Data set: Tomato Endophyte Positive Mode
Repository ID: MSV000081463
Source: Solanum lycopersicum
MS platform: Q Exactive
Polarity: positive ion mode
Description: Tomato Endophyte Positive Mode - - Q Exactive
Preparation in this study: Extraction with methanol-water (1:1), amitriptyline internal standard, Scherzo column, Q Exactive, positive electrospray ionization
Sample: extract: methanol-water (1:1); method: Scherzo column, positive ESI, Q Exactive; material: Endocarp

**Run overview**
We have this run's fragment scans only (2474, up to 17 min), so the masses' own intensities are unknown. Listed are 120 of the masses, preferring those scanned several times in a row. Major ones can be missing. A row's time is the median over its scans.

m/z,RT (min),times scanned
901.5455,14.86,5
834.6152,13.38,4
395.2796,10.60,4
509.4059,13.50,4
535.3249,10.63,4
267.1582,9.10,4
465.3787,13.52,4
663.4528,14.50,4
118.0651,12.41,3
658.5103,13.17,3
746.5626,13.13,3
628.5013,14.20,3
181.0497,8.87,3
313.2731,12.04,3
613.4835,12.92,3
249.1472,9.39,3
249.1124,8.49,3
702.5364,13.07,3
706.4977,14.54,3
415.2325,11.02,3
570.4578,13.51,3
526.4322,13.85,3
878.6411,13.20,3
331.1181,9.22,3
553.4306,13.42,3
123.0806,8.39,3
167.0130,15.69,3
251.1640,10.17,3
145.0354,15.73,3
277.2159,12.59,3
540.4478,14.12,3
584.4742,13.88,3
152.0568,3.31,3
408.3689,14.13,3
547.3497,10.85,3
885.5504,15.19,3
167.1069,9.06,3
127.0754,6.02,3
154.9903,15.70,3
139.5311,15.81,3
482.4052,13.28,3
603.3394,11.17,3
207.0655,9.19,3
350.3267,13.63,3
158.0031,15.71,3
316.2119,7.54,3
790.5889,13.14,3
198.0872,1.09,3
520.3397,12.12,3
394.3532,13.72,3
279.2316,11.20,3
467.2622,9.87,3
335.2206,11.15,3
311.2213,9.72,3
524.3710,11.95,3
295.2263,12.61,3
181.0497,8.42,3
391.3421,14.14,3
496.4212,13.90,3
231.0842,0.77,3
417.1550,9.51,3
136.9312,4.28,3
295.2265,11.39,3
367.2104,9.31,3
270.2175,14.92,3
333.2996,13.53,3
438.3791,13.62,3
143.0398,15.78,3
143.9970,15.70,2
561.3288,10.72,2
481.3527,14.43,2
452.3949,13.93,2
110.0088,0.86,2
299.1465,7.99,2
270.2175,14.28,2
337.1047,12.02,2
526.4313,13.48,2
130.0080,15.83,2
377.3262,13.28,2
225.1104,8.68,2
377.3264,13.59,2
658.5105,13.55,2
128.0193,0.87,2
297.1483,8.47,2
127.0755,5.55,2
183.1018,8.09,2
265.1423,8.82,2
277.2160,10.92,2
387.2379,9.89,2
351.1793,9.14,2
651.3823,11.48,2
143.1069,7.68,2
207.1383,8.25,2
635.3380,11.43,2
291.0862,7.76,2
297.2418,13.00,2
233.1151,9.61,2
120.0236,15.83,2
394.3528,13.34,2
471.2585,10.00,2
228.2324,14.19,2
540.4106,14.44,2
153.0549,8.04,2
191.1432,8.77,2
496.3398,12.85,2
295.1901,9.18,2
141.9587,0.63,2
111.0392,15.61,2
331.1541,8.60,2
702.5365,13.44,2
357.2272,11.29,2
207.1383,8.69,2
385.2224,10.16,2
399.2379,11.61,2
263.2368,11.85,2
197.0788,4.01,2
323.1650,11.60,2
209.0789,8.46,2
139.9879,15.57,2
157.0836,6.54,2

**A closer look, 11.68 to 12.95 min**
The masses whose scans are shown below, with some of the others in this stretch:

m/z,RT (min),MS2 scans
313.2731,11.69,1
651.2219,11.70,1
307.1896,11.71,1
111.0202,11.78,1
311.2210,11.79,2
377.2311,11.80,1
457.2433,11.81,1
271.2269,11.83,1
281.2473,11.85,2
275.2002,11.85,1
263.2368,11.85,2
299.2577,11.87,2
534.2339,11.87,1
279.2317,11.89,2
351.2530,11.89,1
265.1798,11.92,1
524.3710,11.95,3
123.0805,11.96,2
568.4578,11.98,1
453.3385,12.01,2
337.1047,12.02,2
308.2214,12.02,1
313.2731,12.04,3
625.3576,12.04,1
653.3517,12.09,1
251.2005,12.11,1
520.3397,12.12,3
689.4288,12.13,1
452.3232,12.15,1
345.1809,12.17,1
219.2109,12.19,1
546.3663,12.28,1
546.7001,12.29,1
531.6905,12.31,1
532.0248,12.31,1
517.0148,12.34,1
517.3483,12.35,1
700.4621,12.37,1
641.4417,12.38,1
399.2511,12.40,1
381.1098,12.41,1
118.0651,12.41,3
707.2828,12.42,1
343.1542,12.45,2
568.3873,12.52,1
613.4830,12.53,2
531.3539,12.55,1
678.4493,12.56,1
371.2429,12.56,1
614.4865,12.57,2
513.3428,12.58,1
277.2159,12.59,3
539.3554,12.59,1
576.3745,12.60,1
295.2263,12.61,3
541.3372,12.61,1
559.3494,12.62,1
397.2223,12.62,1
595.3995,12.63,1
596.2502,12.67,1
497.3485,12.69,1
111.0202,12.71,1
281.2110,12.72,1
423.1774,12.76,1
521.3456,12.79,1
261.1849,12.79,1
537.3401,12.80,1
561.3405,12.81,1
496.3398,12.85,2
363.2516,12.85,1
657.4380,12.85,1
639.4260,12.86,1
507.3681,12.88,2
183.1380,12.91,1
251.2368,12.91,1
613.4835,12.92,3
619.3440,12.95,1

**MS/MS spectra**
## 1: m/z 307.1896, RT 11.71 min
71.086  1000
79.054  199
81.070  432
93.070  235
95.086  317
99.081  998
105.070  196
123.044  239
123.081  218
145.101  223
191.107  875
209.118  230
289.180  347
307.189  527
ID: Ion formula C18H27O4+; adduct and structure open. (p = 1.00)

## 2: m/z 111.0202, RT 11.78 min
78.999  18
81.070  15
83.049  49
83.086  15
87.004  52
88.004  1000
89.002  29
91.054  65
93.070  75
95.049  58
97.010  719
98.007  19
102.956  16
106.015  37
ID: No confident formula. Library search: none.

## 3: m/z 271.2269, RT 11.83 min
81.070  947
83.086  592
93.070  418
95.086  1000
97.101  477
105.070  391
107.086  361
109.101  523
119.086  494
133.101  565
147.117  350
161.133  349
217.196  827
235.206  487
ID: Fragments: 217.196 C16H25+, 133.101 C10H13+, 109.101 C8H13+, 95.086 C7H11+, 83.086 C6H11+, 81.070 C6H9+. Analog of 16-hydroxypalmitic acid (O=C(O)CCCCCCCCCCCCCCCO); mass difference -2.0157, -H2. Ion C16H31O3+, neutral C16H30O3. The formula is firmer than the structure.

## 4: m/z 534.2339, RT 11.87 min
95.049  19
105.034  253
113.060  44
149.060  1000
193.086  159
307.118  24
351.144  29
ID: Ion C27H36NO10+, likely [M+NH4]+ of C27H32O10; structure open. (p = 0.94). Likely class: Benzene and substituted derivatives.
Ranked candidates for C27H32O10 [M+NH4]+: O=C(CCCC(=O)OCCOCCOC(=O)c1ccccc1)OCCOCCOC(=O)c1ccccc1 (in silico) 0.17 | CC(CC(=O)OCCOCCOC(=O)c1ccccc1)C(=O)OCCOCCOC(=O)c1ccccc1 (in silico) 0.03 | other 0.80

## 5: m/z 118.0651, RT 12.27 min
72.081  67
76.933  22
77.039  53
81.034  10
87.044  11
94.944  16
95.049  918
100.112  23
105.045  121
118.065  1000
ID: Best ion formula, uncertain: C8H8N+.

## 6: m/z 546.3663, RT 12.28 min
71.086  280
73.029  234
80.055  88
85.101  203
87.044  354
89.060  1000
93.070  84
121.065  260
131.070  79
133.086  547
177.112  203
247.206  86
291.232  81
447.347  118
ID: Fragment formulas: 133.086 C6H13O3+, 89.060 C4H9O2+, 87.044 C4H7O2+, 71.086 C5H11+. Ion C28H52NO9+, likely [M+NH4]+ of C28H48O9; structure open. (p = 0.73)

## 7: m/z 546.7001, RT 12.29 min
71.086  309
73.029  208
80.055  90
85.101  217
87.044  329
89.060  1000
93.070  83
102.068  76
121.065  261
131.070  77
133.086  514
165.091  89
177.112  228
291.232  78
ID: Low-mass fragments fit 133.086 C6H13O3+, 121.065 C8H9O+, 89.060 C4H9O2+, 87.044 C4H7O2+, 71.086 C5H11+. No confident formula. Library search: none.

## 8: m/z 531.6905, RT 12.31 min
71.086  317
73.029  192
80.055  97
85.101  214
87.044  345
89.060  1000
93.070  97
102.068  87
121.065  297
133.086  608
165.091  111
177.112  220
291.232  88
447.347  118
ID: Low-mass fragments fit 133.086 C6H13O3+, 121.065 C8H9O+, 89.060 C4H9O2+, 87.044 C4H7O2+, 71.086 C5H11+. No confident formula. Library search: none.

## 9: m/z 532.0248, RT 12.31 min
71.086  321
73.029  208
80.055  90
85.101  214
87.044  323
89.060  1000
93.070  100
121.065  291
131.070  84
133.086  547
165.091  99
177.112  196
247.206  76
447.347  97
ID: Low-mass fragments fit 133.086 C6H13O3+, 121.065 C8H9O+, 89.060 C4H9O2+, 87.044 C4H7O2+, 71.086 C5H11+. Formula candidates: C15H18NO18S+, score 0.10. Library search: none.

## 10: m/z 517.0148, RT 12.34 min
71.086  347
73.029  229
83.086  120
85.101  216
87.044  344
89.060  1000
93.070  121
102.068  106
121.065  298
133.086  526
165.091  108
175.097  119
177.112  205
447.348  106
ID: Low-mass fragments fit 133.086 C6H13O3+, 121.065 C8H9O+, 89.060 C4H9O2+, 87.044 C4H7O2+, 71.086 C5H11+. Formula candidates: C15H19O16P2+, score 0.20. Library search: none.

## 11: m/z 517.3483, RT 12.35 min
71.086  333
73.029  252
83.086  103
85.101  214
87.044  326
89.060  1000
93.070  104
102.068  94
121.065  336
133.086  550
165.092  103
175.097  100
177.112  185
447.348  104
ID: Low-mass fragments fit 133.086 C6H13O3+, 121.065 C8H9O+, 89.060 C4H9O2+, 87.044 C4H7O2+, 71.086 C5H11+. Formula candidates: C26H49N2O8+, score 0.39. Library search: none.

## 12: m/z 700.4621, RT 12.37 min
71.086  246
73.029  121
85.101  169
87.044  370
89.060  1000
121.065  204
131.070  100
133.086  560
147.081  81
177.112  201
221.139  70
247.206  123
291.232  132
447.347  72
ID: Formula candidates: C37H66NO11+, score 0.58. Top candidate: [M+NH4]+ of C37H62O11. Under C37H66NO11+: fragments: 291.232 C19H31O2+, 247.206 C17H27O+, 121.065 C8H9O+, 87.044 C4H7O2+, 85.101 C6H13+, 71.086 C5H11+. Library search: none.

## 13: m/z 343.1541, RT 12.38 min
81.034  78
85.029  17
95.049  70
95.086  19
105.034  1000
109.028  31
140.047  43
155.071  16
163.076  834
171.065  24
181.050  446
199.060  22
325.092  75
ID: Ion formula C20H23O5+; adduct and structure open. (p = 0.99) Likely class: Benzene and substituted derivatives.

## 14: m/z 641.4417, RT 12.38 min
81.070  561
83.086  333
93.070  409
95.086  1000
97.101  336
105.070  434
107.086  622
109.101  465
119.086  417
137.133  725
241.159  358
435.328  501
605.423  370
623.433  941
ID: Ion formula C39H61O7+; adduct and structure open. This ion alone may not settle the call. (p = 0.92)

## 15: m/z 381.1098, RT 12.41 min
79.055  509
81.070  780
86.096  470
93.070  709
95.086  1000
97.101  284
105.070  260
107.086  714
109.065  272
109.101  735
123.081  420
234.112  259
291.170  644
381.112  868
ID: Low-mass fragments fit 109.101 C8H13+, 107.086 C8H11+, 95.086 C7H11+, 93.070 C7H9+, 81.070 C6H9+. No confident formula. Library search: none.

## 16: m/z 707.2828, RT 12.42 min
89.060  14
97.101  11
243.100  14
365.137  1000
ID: Best ion formula, uncertain: C40H44NaO10+. (p = 0.77) Likely class: Furanoid lignans.

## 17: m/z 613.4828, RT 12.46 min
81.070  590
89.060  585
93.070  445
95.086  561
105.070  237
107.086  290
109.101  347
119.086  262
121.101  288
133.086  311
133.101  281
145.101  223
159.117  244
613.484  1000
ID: Ion C39H65O5+, likely [M+H]+ of C39H64O5; structure open. (p = 0.94) Likely class: Glycerolipids.

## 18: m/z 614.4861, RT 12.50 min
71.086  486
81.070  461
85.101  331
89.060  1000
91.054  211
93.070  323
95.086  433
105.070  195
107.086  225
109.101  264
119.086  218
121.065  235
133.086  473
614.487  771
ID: Best ion formula, uncertain: C39H65O5+.

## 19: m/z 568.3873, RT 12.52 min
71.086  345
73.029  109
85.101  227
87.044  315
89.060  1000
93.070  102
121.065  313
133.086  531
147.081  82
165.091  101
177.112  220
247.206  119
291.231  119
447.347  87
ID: Low-mass fragments fit 133.086 C6H13O3+, 121.065 C8H9O+, 89.060 C4H9O2+, 87.044 C4H7O2+, 71.086 C5H11+. Formula candidates: C31H54NO8+, score 0.19. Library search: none.

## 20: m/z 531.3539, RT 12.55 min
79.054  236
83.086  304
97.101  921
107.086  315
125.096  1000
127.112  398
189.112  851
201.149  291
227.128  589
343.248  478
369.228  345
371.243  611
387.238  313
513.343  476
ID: Precursor loses H2O to 513.343. Best ion formula, uncertain: C28H51O9+.

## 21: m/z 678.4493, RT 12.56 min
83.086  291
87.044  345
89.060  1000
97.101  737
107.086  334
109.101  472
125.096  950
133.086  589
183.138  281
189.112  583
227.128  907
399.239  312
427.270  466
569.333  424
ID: Low-mass fragments fit 133.086 C6H13O3+, 125.096 C8H13O+, 109.101 C8H13+, 97.101 C7H13+, 89.060 C4H9O2+. No confident formula. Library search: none.

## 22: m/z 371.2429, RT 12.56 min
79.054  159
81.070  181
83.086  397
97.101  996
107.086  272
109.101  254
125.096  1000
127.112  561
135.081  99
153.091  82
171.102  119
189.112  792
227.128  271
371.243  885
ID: Fragments: 189.112 C9H17O4+, 125.096 C8H13O+, 97.101 C7H13+. Ion C20H35O6+, likely [M+H]+ of C20H34O6; structure open. (p = 0.81)

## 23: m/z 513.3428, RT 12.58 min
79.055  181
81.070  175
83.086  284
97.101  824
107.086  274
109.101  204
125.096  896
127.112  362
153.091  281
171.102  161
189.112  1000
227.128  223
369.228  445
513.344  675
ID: Ion formula C28H49O8+; adduct and structure open. This ion alone may not settle the call. (p = 0.95)

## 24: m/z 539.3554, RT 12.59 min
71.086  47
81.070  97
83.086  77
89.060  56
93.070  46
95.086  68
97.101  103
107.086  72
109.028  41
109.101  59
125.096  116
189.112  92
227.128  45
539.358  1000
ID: Low-mass fragments fit 125.096 C8H13O+, 107.086 C8H11+, 97.101 C7H13+, 83.086 C6H11+, 81.070 C6H9+. Formula candidates: C25H51N2O10+, score 0.31. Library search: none.

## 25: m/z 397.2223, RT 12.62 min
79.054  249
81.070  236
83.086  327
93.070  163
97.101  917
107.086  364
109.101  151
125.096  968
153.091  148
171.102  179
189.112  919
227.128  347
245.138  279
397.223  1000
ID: Ion formula C21H33O7+; adduct and structure open. This ion alone may not settle the call. (p = 0.91)

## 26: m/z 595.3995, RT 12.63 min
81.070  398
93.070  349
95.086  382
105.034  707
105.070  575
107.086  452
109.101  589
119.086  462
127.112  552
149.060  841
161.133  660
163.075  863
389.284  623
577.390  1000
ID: Best ion formula, uncertain: C37H55O6+. (p = 0.59)

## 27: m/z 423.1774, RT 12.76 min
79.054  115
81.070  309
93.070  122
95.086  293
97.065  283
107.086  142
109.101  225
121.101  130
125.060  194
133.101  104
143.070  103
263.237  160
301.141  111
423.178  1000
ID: Level 4: C20H32O7 | [M+K]+.

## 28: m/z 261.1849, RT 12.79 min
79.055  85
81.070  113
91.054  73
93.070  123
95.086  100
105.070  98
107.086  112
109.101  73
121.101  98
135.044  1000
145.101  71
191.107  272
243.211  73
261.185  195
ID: Ion formula C17H25O2+; adduct and structure open. (p = 0.99)

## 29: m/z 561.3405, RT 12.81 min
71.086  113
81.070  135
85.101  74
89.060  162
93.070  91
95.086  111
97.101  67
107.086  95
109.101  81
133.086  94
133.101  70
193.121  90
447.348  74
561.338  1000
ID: Best ion formula, uncertain: C30H50NaO8+. This spectrum alone may not be enough to confirm it. (p = 0.58)

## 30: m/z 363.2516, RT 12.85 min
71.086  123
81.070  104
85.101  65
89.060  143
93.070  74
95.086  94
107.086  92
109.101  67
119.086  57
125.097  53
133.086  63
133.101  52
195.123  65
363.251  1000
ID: Ion formula C20H36NaO4+; adduct and structure open. This ion alone may not settle the call. (p = 0.93)

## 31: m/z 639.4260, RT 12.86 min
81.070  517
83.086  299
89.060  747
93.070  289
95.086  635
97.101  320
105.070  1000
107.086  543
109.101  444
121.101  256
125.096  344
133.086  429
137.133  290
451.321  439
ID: Fragment formulas: 107.086 C8H11+, 105.070 C8H9+, 95.086 C7H11+, 81.070 C6H9+. Best ion formula, uncertain: C39H59O7+. (p = 0.55)

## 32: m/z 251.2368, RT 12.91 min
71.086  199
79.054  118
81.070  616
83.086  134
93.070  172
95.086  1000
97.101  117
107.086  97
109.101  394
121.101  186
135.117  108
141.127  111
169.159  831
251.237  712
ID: Peaks explained: 169.159 C11H21O+, 95.086 C7H11+, 81.070 C6H9+. Ion formula C17H31O+; adduct and structure open. (p = 0.99)

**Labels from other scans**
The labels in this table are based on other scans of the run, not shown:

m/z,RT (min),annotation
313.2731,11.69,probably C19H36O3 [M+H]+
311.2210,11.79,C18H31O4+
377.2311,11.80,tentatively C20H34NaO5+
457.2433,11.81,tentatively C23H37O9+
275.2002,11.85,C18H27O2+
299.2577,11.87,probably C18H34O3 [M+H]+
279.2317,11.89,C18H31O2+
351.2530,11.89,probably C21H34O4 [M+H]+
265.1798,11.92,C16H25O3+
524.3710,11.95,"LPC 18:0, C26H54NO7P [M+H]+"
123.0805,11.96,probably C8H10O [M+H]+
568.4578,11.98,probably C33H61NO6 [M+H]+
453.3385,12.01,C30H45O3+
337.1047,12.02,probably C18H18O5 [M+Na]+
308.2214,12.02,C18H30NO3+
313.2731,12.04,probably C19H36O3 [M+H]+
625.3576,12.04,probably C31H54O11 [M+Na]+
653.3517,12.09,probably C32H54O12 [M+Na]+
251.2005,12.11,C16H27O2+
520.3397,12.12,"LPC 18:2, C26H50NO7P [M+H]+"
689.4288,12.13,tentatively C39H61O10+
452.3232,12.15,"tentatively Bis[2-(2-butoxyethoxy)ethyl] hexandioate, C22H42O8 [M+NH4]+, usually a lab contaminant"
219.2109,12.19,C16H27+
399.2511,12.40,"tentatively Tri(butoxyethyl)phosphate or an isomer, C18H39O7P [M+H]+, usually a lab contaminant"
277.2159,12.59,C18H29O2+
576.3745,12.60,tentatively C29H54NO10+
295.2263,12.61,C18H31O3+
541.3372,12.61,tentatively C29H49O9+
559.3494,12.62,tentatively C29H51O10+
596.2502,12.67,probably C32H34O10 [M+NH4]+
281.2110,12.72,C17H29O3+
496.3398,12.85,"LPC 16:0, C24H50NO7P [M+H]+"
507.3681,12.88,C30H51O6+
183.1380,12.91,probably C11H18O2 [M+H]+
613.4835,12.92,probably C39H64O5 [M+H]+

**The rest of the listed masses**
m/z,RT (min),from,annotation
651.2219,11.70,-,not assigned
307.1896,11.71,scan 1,C18H27O4+
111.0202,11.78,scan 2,not assigned
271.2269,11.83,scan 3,C16H31O3+
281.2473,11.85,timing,probably [M+H-H2O]+ of the molecule that gives 299.2577 (C18H34O3)
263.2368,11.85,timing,probably [M+H-2H2O]+ of the molecule that gives 299.2577 (C18H34O3)
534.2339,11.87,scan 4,probably C27H32O10 [M+NH4]+
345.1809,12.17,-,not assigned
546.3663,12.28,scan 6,probably C28H48O9 [M+NH4]+
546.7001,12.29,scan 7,not assigned
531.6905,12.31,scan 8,not assigned
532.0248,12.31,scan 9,not assigned
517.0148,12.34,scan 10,not assigned
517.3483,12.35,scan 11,not assigned
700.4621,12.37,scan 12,not assigned
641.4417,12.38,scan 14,probably C39H61O7+
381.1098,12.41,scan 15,not assigned
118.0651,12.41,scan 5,tentatively C8H8N+
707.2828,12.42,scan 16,tentatively C40H44NaO10+
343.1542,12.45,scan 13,C20H23O5+
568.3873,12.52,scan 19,not assigned
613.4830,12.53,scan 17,probably C39H64O5 [M+H]+
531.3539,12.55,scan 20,tentatively C28H51O9+
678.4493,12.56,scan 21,not assigned
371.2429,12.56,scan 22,probably C20H34O6 [M+H]+
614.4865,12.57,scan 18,perhaps an isotope peak of C39H65O5+
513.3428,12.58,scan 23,probably C28H49O8+
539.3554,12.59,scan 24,not assigned
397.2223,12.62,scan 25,probably C21H33O7+
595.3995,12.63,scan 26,tentatively C37H55O6+
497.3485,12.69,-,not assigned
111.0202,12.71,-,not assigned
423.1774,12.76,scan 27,probably C20H32O7 [M+K]+
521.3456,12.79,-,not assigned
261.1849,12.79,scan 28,C17H25O2+
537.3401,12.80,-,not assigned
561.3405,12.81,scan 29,tentatively C30H50NaO8+
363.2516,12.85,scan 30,probably C20H36NaO4+
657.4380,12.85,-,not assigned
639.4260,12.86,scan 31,tentatively C39H59O7+
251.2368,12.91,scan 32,C17H31O+
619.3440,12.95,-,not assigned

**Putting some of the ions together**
- At 11.87 min, 3 masses probably come from one molecule, C18H34O3: 299.2577 [M+H]+, 281.2473 [M+H-H2O]+ and 263.2368 [M+H-2H2O]+.